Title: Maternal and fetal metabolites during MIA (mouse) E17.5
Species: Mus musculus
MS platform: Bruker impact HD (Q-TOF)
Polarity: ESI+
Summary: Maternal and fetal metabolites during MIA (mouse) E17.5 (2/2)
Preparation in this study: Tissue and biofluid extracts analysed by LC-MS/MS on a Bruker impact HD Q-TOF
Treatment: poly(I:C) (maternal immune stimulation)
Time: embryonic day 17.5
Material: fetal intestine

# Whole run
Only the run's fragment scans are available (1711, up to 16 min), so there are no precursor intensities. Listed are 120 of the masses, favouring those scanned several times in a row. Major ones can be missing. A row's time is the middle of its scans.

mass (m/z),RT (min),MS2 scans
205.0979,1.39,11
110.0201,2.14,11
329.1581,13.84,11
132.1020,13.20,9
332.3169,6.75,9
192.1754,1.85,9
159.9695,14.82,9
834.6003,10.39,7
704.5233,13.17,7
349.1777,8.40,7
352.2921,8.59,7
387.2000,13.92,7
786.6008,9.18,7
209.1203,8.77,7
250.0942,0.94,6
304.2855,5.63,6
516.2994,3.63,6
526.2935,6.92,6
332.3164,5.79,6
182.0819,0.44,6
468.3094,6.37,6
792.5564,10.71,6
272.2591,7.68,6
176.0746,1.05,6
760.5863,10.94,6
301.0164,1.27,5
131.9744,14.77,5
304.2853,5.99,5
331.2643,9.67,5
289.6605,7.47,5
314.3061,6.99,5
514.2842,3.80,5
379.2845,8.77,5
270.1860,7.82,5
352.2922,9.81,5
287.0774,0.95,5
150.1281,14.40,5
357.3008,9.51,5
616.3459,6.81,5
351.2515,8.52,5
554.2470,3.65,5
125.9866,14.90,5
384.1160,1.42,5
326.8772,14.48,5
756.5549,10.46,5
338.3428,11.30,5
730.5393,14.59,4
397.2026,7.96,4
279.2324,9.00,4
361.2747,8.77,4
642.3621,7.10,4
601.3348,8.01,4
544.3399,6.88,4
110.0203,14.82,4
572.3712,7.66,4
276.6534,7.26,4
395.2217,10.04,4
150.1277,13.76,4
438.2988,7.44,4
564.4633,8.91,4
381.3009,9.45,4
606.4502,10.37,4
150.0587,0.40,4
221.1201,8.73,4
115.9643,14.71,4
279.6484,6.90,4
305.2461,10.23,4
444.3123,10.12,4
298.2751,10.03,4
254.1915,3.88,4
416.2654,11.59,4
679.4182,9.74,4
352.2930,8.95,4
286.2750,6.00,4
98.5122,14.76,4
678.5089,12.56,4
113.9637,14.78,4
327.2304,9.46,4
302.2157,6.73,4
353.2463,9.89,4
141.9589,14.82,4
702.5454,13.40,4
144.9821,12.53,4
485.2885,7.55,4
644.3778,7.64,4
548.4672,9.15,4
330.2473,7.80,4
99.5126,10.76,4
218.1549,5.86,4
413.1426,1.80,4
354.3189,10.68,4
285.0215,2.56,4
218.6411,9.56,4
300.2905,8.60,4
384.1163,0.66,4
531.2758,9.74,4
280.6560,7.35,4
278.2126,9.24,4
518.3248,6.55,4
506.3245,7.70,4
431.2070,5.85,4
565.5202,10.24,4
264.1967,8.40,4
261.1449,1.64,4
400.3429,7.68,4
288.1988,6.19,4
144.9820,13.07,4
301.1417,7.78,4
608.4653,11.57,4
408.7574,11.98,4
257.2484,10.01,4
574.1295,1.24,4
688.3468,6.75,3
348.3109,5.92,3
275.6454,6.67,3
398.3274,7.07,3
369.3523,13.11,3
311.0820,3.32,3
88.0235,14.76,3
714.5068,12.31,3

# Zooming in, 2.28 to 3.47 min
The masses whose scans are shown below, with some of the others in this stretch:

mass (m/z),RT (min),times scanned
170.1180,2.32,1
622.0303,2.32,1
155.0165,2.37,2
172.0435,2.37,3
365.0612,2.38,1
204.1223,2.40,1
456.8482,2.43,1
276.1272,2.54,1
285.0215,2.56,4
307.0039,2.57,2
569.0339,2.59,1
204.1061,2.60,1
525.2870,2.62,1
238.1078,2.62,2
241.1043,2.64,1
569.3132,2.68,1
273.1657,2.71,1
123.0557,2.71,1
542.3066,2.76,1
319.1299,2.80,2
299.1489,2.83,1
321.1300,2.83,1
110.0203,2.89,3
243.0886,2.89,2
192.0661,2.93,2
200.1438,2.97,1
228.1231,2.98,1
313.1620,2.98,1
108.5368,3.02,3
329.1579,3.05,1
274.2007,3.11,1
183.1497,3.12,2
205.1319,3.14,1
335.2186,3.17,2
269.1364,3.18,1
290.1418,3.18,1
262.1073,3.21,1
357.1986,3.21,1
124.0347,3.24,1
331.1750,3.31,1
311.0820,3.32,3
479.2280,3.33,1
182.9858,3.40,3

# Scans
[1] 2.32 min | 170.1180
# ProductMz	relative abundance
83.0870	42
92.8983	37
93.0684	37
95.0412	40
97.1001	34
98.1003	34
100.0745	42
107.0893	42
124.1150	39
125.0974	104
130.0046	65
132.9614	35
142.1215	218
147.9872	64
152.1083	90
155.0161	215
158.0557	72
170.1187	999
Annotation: Tentative composition C9H16NO2+. This spectrum alone may not be enough to confirm it.

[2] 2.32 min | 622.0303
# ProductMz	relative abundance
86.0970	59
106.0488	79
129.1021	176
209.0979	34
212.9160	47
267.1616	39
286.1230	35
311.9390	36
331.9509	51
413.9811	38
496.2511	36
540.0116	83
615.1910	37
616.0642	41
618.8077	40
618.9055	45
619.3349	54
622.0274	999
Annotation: Low-mass fragments fit 86.0970 C5H12N+. Possible markers: 86.0970 (leucine or isoleucine immonium).

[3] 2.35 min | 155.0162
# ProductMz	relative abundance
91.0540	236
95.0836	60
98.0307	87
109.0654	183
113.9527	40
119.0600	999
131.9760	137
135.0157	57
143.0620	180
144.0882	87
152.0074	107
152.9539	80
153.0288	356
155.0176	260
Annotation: Composition C7H7O2S+; not identified further. This ion alone may not settle the call. Much of the strong signal is not assigned to this ion.

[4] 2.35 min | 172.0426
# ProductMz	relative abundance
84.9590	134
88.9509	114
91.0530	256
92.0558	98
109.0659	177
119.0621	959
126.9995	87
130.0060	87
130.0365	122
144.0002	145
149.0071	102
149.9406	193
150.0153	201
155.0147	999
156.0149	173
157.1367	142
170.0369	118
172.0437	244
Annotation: Composition C7H10NO2S+; not identified further. Much of the strong signal is not assigned to this ion.

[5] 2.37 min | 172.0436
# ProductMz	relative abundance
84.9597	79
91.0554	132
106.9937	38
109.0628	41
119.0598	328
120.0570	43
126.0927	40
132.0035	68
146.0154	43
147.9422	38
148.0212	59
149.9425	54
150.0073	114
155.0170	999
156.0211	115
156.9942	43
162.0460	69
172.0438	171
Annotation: Composition C7H10NO2S+; not identified further.

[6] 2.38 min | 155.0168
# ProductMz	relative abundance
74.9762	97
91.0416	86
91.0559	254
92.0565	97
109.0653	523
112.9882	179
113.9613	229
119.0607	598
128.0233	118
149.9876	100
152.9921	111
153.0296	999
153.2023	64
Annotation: Tentative composition C7H7O2S+. This ion alone may not settle the call. Much of the strong signal is not assigned to this ion.

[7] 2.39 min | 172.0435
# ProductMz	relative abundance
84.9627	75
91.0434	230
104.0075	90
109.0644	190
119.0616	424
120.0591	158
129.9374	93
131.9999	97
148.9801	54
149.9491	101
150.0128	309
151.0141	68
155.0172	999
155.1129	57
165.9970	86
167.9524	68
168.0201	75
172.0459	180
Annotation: Tentative composition C7H10NO2S+.

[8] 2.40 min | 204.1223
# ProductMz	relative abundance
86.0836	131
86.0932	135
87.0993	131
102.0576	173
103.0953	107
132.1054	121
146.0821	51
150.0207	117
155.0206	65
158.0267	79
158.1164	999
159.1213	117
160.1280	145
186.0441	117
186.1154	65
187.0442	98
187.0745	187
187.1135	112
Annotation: Tentative composition C9H18NO4+. This spectrum alone may not be enough to confirm it.

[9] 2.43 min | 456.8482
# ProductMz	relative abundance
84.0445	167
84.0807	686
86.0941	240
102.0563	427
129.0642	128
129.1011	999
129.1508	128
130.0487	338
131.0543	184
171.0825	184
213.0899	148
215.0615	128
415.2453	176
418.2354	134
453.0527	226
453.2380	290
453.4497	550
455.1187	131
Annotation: Low-mass fragments fit 84.0807 C5H10N+, 84.0445 C4H6NO+. Possible markers: 84.0807 (lysine or pipecolate immonium), 84.0445 (glutamate or glutamine fragment).

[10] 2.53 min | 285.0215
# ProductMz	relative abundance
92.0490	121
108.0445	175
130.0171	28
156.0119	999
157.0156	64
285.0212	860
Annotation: [M+H]+ of C10H9ClN4O2S; best candidate, uncertain: Sulfachloropyridazine, Nc1ccc(S(=O)(=O)Nc2ccc(Cl)nn2)cc1. Likely class: Benzene and substituted derivatives.
Candidates for C10H9ClN4O2S [M+H]+, with the chance of each:
  Sulfachloropyridazine, Nc1ccc(S(=O)(=O)Nc2ccc(Cl)nn2)cc1: 59%
  Sulfaclozine, Nc1ccc(S(=O)(=O)Nc2cncc(Cl)n2)cc1: 4%
  not listed: 37%

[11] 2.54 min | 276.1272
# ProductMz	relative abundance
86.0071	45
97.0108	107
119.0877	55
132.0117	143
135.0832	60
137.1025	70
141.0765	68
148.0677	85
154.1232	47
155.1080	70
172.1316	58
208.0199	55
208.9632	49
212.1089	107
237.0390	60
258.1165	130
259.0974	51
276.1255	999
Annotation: Tentative composition C12H22NO4S+.

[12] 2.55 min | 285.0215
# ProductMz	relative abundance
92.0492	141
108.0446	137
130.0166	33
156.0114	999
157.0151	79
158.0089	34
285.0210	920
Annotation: [M+H]+ of C10H9ClN4O2S; best candidate, uncertain: Sulfachloropyridazine, Nc1ccc(S(=O)(=O)Nc2ccc(Cl)nn2)cc1.
Candidates for C10H9ClN4O2S [M+H]+, with the chance of each:
  Sulfachloropyridazine, Nc1ccc(S(=O)(=O)Nc2ccc(Cl)nn2)cc1: 59%
  Sulfaclozine, Nc1ccc(S(=O)(=O)Nc2cncc(Cl)n2)cc1: 4%
  not listed: 37%

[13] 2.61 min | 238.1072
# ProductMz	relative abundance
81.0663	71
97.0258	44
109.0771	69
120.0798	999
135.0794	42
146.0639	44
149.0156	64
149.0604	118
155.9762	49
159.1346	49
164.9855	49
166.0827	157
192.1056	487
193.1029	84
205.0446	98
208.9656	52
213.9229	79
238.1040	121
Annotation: Tentative composition C12H16NO4+. This spectrum alone may not be enough to confirm it.

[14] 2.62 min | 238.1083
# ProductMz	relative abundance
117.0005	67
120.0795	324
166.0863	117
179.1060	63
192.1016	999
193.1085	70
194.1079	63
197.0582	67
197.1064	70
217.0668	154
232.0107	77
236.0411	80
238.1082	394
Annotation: Tentative composition C12H16NO4+. This spectrum alone may not be enough to confirm it.
Candidates for C12H15NO4 [M+H]+, with the chance of each:
  N-lactoyl-phenylalanine, CC(O)C(=O)NC(Cc1ccccc1)C(=O)O: 20%
  3-hydroxypropionyl phenylalanine, O=C(CCO)NC(Cc1ccccc1)C(=O)O: 4%
  not listed: 76%

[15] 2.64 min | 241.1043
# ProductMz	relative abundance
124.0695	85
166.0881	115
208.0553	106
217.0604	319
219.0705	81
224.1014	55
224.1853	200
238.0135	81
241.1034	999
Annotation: Tentative composition C10H18NaO5+. This ion alone may not settle the call.

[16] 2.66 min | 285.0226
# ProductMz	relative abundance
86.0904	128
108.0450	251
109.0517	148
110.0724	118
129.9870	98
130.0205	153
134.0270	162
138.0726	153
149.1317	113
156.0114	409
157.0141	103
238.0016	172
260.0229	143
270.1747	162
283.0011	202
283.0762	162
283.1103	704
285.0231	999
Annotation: Tentative composition C10H10ClN4O2S+.

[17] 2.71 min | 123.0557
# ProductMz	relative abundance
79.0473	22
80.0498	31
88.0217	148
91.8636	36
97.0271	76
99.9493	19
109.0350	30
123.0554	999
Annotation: Composition C6H7N2O+; not identified further.

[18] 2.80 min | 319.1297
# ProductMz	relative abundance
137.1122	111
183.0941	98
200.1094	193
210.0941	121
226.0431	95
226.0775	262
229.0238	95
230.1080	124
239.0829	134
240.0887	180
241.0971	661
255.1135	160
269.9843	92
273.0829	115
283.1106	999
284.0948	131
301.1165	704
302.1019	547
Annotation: Losses from the precursor: NH3 to 302.1019, CH2O2 + H2O to 255.1135.

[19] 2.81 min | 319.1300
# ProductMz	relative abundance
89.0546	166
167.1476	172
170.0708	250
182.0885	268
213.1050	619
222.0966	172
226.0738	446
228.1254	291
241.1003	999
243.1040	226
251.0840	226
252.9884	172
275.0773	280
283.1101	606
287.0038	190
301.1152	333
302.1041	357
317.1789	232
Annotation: Losses from the precursor: NH3 to 302.1041, 2 H2O to 283.1101.

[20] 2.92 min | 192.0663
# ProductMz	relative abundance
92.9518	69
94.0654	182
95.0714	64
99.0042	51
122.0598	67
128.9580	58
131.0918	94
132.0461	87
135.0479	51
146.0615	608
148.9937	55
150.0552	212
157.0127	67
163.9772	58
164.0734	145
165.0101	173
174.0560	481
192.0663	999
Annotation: Tentative composition C10H10NO3+. This spectrum alone may not be enough to confirm it.

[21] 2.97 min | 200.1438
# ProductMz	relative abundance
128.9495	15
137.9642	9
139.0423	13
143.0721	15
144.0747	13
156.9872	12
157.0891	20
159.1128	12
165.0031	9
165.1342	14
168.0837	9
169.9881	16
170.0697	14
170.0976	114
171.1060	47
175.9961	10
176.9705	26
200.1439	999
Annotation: Likely formula C14H17N ([M+H]+, ion C14H18N+).

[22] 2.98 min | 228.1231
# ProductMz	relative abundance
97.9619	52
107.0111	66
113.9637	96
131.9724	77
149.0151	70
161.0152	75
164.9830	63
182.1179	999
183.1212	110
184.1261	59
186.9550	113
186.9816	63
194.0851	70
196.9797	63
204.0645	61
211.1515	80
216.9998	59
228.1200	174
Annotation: Tentative composition C11H18NO4+.

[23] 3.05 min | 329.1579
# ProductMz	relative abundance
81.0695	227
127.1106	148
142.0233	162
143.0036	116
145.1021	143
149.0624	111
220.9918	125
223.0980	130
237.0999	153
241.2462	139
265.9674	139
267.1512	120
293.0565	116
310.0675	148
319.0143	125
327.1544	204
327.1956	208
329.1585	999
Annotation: Low-mass fragments fit 145.1021 C11H13+, 81.0695 C6H9+.

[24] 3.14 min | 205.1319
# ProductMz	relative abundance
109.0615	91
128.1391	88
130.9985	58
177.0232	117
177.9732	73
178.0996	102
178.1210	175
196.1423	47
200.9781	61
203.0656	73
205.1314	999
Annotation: Tentative composition C10H18N2NaO+. This ion alone may not settle the call.

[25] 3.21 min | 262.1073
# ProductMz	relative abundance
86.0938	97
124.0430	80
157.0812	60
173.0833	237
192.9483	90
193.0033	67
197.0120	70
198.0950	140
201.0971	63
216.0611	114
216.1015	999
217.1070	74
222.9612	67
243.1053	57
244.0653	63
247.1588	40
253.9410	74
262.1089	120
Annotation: Tentative composition C14H16NO4+.

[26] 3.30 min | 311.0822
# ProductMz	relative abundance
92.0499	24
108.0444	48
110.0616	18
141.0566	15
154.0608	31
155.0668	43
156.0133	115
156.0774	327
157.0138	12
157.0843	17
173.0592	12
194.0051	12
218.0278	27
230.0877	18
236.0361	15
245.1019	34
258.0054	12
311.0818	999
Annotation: Sulfadimethoxine, COc1cc(NS(=O)(=O)c2ccc(N)cc2)nc(OC)n1 or a close isomer (C12H14N4O4S, [M+H]+). Likely class: Benzene and substituted derivatives.
Candidates for C12H14N4O4S [M+H]+, with the chance of each:
  Sulfadimethoxine, COc1cc(NS(=O)(=O)c2ccc(N)cc2)nc(OC)n1: 38%
  sulphamoprine, COc1cc(OC)nc(NS(=O)(=O)c2ccc(N)cc2)n1: 9%
  Sulfadoxine, COc1ncnc(NS(=O)(=O)c2ccc(N)cc2)c1OC: 5%
  not listed: 48%

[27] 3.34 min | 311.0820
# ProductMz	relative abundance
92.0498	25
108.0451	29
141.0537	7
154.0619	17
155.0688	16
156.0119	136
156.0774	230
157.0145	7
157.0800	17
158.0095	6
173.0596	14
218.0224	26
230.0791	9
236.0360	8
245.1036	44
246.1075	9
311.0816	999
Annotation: Sulfadimethoxine, C12H14N4O4S, [M+H]+, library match (level 2). SMILES COc1cc(NS(=O)(=O)c2ccc(N)cc2)nc(OC)n1 Ambiguous: Sulfadoxine (COc1ncnc(NS(=O)(=O)c2ccc(N)cc2)c1OC) fits too. Class: Benzene and substituted derivatives.

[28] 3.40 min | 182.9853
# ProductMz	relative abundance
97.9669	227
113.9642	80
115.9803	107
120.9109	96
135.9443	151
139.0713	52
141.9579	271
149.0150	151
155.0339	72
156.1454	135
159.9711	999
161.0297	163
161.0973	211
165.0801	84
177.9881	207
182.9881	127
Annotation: Likely inorganic or metal-containing ion. A better scan would help confirm this.

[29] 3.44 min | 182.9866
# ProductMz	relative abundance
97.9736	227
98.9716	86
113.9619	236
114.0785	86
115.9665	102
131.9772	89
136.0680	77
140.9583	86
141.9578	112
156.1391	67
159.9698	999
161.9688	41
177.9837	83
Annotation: Likely inorganic or metal-containing ion.

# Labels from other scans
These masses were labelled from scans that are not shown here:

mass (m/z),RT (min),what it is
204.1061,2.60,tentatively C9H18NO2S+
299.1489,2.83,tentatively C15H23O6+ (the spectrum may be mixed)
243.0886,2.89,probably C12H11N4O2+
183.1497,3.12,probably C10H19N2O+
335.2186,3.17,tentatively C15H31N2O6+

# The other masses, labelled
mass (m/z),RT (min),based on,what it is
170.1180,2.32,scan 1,tentatively C9H16NO2+
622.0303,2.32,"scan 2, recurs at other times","unlabelled (perhaps background, or a peak's tail)"
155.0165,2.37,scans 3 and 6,probably C7H7O2S+ (the spectrum may be mixed)
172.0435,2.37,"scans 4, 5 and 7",probably C7H10NO2S+ (the spectrum may be mixed)
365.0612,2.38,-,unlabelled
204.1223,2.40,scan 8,tentatively C9H18NO4+
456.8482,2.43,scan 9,unlabelled
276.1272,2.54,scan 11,tentatively C12H22NO4S+
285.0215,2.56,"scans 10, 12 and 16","tentatively Sulfachloropyridazine, C10H9ClN4O2S [M+H]+, often an added standard"
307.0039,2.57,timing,"probably [M+Na]+ of the molecule that gives 285.0215 (tentatively Sulfachloropyridazine), often an added standard"
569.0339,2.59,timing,"probably [2M+H]+ of the molecule that gives 285.0215 (tentatively Sulfachloropyridazine), often an added standard"
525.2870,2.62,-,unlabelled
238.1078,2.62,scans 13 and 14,tentatively C12H16NO4+
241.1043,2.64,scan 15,tentatively C10H18NaO5+
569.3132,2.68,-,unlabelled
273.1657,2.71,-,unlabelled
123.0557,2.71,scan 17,probably C6H7N2O+
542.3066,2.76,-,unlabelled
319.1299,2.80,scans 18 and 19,unlabelled
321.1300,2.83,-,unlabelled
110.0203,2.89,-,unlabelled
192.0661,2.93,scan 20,tentatively C10H10NO3+
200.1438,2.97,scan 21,probably C14H17N [M+H]+
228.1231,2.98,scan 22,tentatively C11H18NO4+
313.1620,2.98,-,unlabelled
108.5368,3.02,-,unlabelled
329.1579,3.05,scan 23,unlabelled
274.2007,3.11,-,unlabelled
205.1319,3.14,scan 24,tentatively C10H18N2NaO+
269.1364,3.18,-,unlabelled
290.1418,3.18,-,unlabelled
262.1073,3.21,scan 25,tentatively C14H16NO4+
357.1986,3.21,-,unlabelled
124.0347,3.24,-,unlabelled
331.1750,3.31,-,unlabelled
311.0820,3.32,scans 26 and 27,"Sulfadimethoxine or an isomer, C12H14N4O4S [M+H]+, often an added standard"
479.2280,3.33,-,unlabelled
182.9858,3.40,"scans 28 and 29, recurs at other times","probably an inorganic or metal-containing ion (perhaps background, or a peak's tail)"

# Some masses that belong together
- At 2.56 min, 3 masses probably come from one molecule, tentatively Sulfachloropyridazine (C10H9ClN4O2S), often an added standard: 285.0215 [M+H]+, 307.0039 [M+Na]+ and 569.0339 [2M+H]+.